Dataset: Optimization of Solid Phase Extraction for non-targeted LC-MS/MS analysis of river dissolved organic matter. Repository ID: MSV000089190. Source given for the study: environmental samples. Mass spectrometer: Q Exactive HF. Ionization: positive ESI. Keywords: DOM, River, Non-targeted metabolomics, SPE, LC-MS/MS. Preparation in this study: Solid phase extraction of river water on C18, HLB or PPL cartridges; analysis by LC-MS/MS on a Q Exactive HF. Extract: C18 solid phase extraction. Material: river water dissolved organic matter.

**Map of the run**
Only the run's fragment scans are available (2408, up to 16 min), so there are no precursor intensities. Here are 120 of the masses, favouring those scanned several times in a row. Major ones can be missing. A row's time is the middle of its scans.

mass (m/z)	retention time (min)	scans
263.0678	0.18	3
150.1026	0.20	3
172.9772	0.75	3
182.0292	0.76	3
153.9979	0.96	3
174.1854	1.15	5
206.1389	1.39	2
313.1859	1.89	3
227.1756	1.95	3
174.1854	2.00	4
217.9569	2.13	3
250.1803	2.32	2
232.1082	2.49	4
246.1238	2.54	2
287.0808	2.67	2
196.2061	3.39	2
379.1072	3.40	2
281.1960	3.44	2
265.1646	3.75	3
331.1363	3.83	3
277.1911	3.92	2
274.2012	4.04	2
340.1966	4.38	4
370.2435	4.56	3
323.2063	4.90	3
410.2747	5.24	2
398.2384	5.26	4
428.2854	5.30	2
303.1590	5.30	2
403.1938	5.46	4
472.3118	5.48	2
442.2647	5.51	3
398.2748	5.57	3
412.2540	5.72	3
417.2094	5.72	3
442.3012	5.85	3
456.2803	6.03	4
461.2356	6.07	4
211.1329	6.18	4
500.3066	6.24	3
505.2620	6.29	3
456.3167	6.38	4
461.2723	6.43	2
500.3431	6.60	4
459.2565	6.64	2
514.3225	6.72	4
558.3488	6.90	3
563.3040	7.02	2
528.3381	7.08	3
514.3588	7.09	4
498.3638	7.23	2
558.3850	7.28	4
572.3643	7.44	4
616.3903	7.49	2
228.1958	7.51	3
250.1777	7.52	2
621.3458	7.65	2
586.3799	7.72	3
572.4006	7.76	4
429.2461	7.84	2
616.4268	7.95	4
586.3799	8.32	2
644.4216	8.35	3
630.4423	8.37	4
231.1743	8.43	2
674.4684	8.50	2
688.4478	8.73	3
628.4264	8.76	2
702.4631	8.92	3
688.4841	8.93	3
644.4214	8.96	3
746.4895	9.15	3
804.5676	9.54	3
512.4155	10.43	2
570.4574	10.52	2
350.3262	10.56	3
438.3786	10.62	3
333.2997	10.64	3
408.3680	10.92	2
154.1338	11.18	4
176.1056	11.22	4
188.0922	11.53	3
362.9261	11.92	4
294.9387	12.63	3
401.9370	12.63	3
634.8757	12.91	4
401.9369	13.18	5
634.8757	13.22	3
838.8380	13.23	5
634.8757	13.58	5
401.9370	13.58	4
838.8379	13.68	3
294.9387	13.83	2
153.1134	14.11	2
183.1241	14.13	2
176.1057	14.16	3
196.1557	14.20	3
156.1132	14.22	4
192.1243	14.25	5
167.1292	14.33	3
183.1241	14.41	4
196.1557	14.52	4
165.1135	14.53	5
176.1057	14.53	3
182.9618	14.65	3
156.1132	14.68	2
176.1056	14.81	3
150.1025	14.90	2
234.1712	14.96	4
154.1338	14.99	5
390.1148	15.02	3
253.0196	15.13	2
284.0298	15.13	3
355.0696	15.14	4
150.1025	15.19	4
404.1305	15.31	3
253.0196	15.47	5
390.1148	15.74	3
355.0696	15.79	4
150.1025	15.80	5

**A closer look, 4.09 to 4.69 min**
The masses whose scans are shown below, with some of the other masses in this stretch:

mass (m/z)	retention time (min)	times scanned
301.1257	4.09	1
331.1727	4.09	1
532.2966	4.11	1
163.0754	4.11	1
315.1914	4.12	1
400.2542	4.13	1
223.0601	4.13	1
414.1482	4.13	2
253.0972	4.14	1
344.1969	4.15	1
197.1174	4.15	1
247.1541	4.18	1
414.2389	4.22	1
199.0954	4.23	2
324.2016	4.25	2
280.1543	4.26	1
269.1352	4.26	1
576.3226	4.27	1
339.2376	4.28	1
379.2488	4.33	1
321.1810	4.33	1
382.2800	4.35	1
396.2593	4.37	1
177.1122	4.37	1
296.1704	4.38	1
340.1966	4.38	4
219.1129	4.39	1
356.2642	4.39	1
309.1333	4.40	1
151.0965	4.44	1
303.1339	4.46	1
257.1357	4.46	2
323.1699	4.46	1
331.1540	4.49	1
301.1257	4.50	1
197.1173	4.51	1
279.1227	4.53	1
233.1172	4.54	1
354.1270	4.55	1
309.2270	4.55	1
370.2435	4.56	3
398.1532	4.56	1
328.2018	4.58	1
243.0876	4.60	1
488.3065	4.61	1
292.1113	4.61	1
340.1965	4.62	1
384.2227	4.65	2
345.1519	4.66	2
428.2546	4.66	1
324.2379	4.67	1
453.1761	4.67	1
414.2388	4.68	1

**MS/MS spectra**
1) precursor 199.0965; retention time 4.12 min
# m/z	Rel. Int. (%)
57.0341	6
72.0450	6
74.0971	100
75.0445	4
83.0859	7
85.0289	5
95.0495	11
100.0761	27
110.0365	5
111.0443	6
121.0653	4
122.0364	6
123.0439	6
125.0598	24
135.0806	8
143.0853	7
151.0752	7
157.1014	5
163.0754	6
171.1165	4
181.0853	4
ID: Composition C10H15O4+; not identified further. Much of the strong signal is not assigned to this ion.

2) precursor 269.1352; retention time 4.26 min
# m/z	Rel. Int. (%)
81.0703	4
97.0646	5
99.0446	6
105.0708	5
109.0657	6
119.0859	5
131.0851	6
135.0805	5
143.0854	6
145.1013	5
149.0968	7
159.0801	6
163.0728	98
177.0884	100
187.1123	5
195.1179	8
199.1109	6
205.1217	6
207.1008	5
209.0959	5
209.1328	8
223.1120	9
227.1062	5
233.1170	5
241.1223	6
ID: By mass alone: 143.0854 C11H11+, 99.0446 C5H7O2+.

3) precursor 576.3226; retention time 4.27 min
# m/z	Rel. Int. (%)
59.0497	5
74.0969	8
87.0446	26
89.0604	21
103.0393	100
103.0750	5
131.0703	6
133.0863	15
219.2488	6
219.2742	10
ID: Ion C24H50NO14+, likely [M+NH4]+ of C24H46O14; structure open.
Structure candidates for C24H46O14 [M+NH4]+, most likely first: COC(=O)CCOCCOCCOCCOCCOCCOCCOCCOCCOCCOCC(=O)O, p=0.23; CC(=O)OCCOCCOCCOCCOCCOCCOCCOCCOCCOCCOCC(=O)O, p=0.21; O=CCOCCOCCOCCOCCOCCOCCOCCOCCOCCOCCOCC(=O)O, p=0.14; not listed, p=0.42
Peak formulas, by exact mass: 133.0863 C6H13O3+; 131.0703 C6H11O3+; 103.0750 C5H11O2+; 103.0393 C4H7O3+; 89.0604 C4H9O2+; 87.0446 C4H7O2+; 59.0497 C3H7O+

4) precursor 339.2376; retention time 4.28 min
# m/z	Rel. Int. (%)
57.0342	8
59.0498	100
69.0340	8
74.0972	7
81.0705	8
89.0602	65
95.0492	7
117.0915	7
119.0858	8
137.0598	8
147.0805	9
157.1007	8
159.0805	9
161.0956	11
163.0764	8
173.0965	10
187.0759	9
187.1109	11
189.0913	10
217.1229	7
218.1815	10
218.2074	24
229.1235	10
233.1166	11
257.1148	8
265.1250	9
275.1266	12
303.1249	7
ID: Ion C16H35O7+, likely [M+H]+ of C16H34O7; structure open.
Peak formulas, by exact mass: 173.0965 C12H13O+; 163.0764 C10H11O2+; 161.0956 C11H13O+; 159.0805 C11H11O+; 157.1007 C12H13+; 147.0805 C10H11O+; 137.0598 C8H9O2+; 119.0858 C9H11+; 117.0915 C6H13O2+; 95.0492 C6H7O+; 89.0602 C4H9O2+; 81.0705 C6H9+; 69.0340 C4H5O+; 59.0498 C3H7O+; 57.0342 C3H5O+

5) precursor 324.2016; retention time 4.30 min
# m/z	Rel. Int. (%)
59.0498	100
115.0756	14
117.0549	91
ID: Ion C14H30NO7+, likely [M+NH4]+ of C14H26O7; structure open.
Peak formulas, by exact mass: 117.0549 C5H9O3+; 115.0756 C6H11O2+; 59.0498 C3H7O+

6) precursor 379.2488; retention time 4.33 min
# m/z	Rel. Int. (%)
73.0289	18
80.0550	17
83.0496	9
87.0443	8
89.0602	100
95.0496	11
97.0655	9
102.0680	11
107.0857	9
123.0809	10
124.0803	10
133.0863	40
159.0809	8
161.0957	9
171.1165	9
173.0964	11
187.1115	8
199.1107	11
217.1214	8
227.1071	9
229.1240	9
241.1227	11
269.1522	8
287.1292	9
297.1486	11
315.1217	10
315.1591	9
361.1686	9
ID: Tentative composition C22H35O5+.
Peak formulas, by exact mass: 187.1115 C13H15O+; 173.0964 C12H13O+; 171.1165 C13H15+; 161.0957 C11H13O+; 159.0809 C11H11O+; 123.0809 C8H11O+; 107.0857 C8H11+; 97.0655 C6H9O+; 95.0496 C6H7O+; 87.0443 C4H7O2+; 83.0496 C5H7O+; 73.0289 C3H5O2+

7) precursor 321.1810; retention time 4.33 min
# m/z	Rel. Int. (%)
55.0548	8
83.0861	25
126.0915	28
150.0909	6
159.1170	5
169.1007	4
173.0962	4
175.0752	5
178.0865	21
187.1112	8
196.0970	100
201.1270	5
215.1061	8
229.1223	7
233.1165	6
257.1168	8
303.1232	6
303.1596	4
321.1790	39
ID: Tentative composition C17H25N2O4+. A better scan would help confirm this.
Peak formulas, by exact mass: 321.1790 precursor; 257.1168 C16H17O3+; 229.1223 C15H17O2+; 215.1061 C14H15O2+; 201.1270 C14H17O+; 196.0970 C10H14NO3+; 187.1112 C13H15O+; 178.0865 C10H12NO2+; 175.0752 C11H11O2+; 173.0962 C12H13O+; 169.1007 C13H13+; 159.1170 C12H15+; 150.0909 C9H12NO+; 126.0915 C7H12NO+; 83.0861 C6H11+; 55.0548 C4H7+

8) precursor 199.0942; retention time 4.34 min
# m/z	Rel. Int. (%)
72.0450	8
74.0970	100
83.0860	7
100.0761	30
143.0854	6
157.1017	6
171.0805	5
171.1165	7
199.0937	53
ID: Composition C8H16NaO4+; not identified further. This ion alone may not settle the call. Much of the strong signal is not assigned to this ion.

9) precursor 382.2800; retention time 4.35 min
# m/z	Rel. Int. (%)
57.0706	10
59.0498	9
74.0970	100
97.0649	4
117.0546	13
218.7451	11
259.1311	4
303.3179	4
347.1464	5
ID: Tentative composition C18H40NO7+. This ion alone may not settle the call.
Peak formulas, by exact mass: 117.0546 C5H9O3+; 97.0649 C6H9O+; 74.0970 C4H12N+; 59.0498 C3H7O+; 57.0706 C4H9+

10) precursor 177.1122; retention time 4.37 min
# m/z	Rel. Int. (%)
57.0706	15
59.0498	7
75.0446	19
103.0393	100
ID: [M+H]+ of C8H16O4, probably (2-butoxyethoxy)acetic acid, CCCCOCCOCC(=O)O.
Structure candidates for C8H16O4 [M+H]+, most likely first: (2-butoxyethoxy)acetic acid, CCCCOCCOCC(=O)O, p=0.72; not listed, p=0.28
Peak formulas, by exact mass: 103.0393 C4H7O3+ (*CCOCC(=O)O); 75.0446 C3H7O2+; 59.0498 C3H7O+; 57.0706 C4H9+ (*CCCC)

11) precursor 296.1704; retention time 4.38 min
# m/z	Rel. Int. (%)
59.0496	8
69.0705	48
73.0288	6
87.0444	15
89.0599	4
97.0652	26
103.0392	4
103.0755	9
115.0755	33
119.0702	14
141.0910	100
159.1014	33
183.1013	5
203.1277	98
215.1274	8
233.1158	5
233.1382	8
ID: Ion C12H26NO7+, likely [M+NH4]+ of C12H22O7; structure open.
Peak formulas, by exact mass: 233.1382 C11H21O5+; 215.1274 C11H19O4+; 203.1277 C10H19O4+; 183.1013 C10H15O3+; 159.1014 C8H15O3+; 141.0910 C8H13O2+; 119.0702 C5H11O3+; 115.0755 C6H11O2+; 103.0755 C5H11O2+; 103.0392 C4H7O3+; 97.0652 C6H9O+; 89.0599 C4H9O2+; 87.0444 C4H7O2+; 73.0288 C3H5O2+; 69.0705 C5H9+; 59.0496 C3H7O+

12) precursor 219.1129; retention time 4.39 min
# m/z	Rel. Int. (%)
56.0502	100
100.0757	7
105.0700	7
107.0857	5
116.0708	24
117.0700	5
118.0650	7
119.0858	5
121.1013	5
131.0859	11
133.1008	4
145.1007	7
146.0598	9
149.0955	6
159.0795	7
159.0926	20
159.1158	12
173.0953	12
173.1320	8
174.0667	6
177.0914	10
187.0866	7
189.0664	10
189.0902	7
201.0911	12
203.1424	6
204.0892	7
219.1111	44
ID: [M+H]+ of C12H14N2O2, probably 4-methoxy-1,5-dimethyl-2-phenylpyrazol-3-one, COc1c(C)n(C)n(-c2ccccc2)c1=O.
Structure candidates for C12H14N2O2 [M+H]+, most likely first: 4-methoxy-1,5-dimethyl-2-phenylpyrazol-3-one, COc1c(C)n(C)n(-c2ccccc2)c1=O, p=0.75; not listed, p=0.25
Peak formulas, by exact mass: 219.1111 precursor; 189.0664 C10H9N2O2+; 187.0866 C11H11N2O+; 177.0914 C11H13O2+; 159.0926 C10H11N2+; 149.0955 C10H13O+; 146.0598 C9H8NO+; 145.1007 C11H13+; 133.1008 C10H13+; 131.0859 C10H11+; 121.1013 C9H13+; 119.0858 C9H11+; 118.0650 C8H8N+; 117.0700 C9H9+; 116.0708 C5H10NO2+; 107.0857 C8H11+; 105.0700 C8H9+; 100.0757 C5H10NO+; 56.0502 C3H6N+

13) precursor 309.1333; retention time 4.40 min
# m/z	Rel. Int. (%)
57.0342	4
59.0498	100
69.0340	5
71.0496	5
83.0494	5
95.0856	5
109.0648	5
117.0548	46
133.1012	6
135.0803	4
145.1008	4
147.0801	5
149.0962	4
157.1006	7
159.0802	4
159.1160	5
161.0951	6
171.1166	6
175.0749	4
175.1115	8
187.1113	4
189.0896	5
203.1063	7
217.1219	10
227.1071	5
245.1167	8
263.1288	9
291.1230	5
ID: Ion C16H21O6+, likely [M+H]+ of C16H20O6; structure open.
Peak formulas, by exact mass: 291.1230 C16H19O5+; 263.1288 C15H19O4+; 245.1167 C15H17O3+; 227.1071 C15H15O2+; 217.1219 C14H17O2+; 203.1063 C13H15O2+; 187.1113 C13H15O+; 175.1115 C12H15O+; 175.0749 C11H11O2+; 171.1166 C13H15+; 159.1160 C12H15+; 159.0802 C11H11O+; 157.1006 C12H13+; 149.0962 C10H13O+; 147.0801 C10H11O+; 145.1008 C11H13+; 135.0803 C9H11O+; 133.1012 C10H13+; 117.0548 C5H9O3+; 109.0648 C7H9O+; 95.0856 C7H11+; 83.0494 C5H7O+; 71.0496 C4H7O+; 69.0340 C4H5O+; 59.0498 C3H7O+; 57.0342 C3H5O+

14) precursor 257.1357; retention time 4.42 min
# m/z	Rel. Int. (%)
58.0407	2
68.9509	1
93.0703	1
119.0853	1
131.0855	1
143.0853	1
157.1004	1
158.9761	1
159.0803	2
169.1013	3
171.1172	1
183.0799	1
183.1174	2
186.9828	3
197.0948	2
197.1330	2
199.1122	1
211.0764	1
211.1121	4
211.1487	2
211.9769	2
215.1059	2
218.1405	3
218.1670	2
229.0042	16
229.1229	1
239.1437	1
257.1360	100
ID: Likely calcium adduct ion: CaC11H25N2S+.

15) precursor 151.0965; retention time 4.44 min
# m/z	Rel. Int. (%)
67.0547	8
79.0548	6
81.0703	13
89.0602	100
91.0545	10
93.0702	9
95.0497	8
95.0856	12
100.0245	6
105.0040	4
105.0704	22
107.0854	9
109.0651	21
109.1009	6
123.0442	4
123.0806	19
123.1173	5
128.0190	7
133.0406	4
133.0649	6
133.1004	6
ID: [M+H]+ of C6H14O4, probably Triethylene glycol, OCCOCCOCCO.
Structure candidates for C6H14O4 [M+H]+, most likely first: Triethylene glycol, OCCOCCOCCO, p=0.71; not listed, p=0.29
Peak formulas, by exact mass: 89.0602 C4H9O2+ (*CCOCCO); 79.0548 C6H7+; 67.0547 C5H7+

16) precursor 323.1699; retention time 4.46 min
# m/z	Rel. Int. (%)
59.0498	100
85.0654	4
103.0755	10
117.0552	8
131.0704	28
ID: Ion C14H27O8+, likely [M+H]+ of C14H26O8; structure open.
Peak formulas, by exact mass: 131.0704 C6H11O3+; 117.0552 C5H9O3+; 103.0755 C5H11O2+; 85.0654 C5H9O+; 59.0498 C3H7O+

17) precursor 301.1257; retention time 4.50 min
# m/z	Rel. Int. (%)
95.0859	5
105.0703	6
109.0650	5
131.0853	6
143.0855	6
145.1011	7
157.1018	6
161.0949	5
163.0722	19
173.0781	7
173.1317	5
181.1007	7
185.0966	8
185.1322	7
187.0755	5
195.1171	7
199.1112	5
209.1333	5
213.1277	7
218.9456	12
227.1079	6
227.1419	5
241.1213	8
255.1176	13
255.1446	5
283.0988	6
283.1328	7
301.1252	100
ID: Tentative composition C12H22NaO7+. This ion alone may not settle the call.

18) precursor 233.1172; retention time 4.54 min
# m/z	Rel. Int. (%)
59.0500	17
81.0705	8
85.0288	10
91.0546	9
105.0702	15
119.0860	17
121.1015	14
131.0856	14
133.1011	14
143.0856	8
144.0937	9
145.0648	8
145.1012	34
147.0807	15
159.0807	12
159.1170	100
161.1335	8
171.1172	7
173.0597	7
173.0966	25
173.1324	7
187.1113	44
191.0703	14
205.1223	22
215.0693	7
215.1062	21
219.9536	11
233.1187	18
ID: Composition C14H17O3+; not identified further.
Peak formulas, by exact mass: 233.1187 precursor; 215.1062 C14H15O2+; 205.1223 C13H17O2+; 191.0703 C11H11O3+; 187.1113 C13H15O+; 173.0966 C12H13O+; 173.0597 C11H9O2+; 171.1172 C13H15+; 161.1335 C12H17+; 159.1170 C12H15+; 159.0807 C11H11O+; 147.0807 C10H11O+; 145.1012 C11H13+; 145.0648 C10H9O+; 143.0856 C11H11+; 133.1011 C10H13+; 131.0856 C10H11+; 121.1015 C9H13+; 119.0860 C9H11+; 105.0702 C8H9+; 91.0546 C7H7+; 85.0288 C4H5O2+; 81.0705 C6H9+; 59.0500 C3H7O+

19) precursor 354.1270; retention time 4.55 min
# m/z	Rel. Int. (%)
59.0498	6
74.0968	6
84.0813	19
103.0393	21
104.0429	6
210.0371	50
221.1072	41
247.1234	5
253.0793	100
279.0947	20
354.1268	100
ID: Ion C19H20N3O2S+, likely [M+H]+ of C19H19N3O2S; structure open. Likely class: Benzothiazepines.
Structure candidates for C19H19N3O2S [M+H]+, most likely first: O=C(O)CN1CCN(C2=Nc3ccccc3Sc3ccccc32)CC1 (in silico), p=0.20; not listed, p=0.80
Peak formulas, by exact mass: 354.1268 precursor; 279.0947 C17H15N2S+; 253.0793 C15H13N2S+; 247.1234 C17H15N2+; 221.1072 C15H13N2+; 210.0371 C13H8NS+; 84.0813 C5H10N+; 74.0968 C4H12N+; 59.0498 C3H7O+

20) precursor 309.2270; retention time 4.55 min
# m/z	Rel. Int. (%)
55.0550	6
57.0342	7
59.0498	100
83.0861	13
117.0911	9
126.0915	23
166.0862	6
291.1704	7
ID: Ion C15H33O6+, likely [M+H]+ of C15H32O6; structure open.
Peak formulas, by exact mass: 117.0911 C6H13O2+; 83.0861 C6H11+; 59.0498 C3H7O+; 57.0342 C3H5O+; 55.0550 C4H7+

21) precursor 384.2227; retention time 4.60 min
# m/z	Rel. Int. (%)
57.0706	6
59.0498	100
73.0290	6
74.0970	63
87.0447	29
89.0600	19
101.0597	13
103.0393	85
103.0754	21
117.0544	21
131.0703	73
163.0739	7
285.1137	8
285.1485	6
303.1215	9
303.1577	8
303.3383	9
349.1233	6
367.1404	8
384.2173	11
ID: Composition C16H34NO9+; not identified further.
Peak formulas, by exact mass: 131.0703 C6H11O3+; 117.0544 C5H9O3+; 103.0754 C5H11O2+; 103.0393 C4H7O3+; 101.0597 C5H9O2+; 89.0600 C4H9O2+; 87.0447 C4H7O2+; 73.0290 C3H5O2+; 59.0498 C3H7O+; 57.0706 C4H9+

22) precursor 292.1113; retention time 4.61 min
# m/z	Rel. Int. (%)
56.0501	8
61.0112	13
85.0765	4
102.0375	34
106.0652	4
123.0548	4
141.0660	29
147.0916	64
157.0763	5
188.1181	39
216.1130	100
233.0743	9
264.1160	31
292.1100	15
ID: Ion C14H18N3O2S+, likely [M+H]+ of C14H17N3O2S; structure open.
Peak formulas, by exact mass: 292.1100 precursor; 264.1160 C13H18N3OS+; 233.0743 C12H13N2OS+; 216.1130 C12H14N3O+; 188.1181 C11H14N3+; 157.0763 C10H9N2+; 147.0916 C9H11N2+; 141.0660 C6H9N2O2+; 123.0548 C6H7N2O+; 106.0652 C7H8N+; 102.0375 C4H8NS+; 85.0765 C4H9N2+; 61.0112 C2H5S+; 56.0501 C3H6N+

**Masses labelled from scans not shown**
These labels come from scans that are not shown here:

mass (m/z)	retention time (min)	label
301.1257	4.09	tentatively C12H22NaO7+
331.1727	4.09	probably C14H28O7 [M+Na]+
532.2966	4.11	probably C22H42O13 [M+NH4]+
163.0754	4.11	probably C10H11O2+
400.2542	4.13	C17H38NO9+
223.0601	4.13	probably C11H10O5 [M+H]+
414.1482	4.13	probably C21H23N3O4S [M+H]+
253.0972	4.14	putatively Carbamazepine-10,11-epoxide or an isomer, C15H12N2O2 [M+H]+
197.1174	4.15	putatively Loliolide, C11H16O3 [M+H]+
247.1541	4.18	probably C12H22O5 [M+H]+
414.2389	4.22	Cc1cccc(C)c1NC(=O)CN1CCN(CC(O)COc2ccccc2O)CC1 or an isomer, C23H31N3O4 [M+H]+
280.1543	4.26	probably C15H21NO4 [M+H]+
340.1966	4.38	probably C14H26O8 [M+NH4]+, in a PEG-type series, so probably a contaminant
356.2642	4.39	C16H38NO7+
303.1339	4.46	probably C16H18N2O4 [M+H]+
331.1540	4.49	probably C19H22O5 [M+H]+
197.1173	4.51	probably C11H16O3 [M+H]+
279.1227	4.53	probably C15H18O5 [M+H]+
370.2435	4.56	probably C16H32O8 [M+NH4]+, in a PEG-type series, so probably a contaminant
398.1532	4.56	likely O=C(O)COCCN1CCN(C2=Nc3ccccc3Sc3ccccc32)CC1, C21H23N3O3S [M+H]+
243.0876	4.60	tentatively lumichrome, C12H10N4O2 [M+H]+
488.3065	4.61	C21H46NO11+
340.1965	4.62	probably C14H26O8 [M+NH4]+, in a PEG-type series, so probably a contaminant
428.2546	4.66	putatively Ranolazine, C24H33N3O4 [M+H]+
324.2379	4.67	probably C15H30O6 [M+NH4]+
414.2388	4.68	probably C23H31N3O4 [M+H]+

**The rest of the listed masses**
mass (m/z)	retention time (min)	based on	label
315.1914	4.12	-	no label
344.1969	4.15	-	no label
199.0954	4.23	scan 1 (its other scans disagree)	probably C10H15O4+ (the spectrum may be mixed)
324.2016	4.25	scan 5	probably C14H26O7 [M+NH4]+
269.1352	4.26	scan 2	no label
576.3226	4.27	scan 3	probably C24H46O14 [M+NH4]+
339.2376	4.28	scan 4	probably C16H34O7 [M+H]+
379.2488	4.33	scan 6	tentatively C22H35O5+
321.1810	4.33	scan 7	tentatively C17H25N2O4+
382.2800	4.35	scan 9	tentatively C18H40NO7+
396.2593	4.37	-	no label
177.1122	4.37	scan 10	likely (2-butoxyethoxy)acetic acid, C8H16O4 [M+H]+, usually a lab contaminant
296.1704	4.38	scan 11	probably C12H22O7 [M+NH4]+, in a PEG-type series, so probably a contaminant
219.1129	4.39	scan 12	likely 4-methoxy-1,5-dimethyl-2-phenylpyrazol-3-one, C12H14N2O2 [M+H]+
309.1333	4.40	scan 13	probably C16H20O6 [M+H]+
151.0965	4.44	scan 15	likely Triethylene glycol, C6H14O4 [M+H]+, usually a lab contaminant
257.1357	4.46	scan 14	probably a calcium adduct ion
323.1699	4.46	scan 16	probably C14H26O8 [M+H]+
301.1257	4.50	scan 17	tentatively C12H22NaO7+
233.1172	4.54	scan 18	C14H17O3+
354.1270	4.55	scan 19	probably C19H19N3O2S [M+H]+
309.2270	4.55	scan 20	probably C15H32O6 [M+H]+
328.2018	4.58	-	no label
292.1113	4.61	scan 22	probably C14H17N3O2S [M+H]+
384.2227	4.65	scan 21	C16H34NO9+, in a PEG-type series, so probably a contaminant
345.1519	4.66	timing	probably [M+Na]+ of the molecule that gives 340.1965 (C14H26O8), in a PEG-type series, so probably a contaminant
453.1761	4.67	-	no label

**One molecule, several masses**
- At 4.62 min, 2 masses probably come from one molecule, C14H26O8, in a PEG-type series, so probably a contaminant: 340.1965 [M+NH4]+ and 345.1519 [M+Na]+.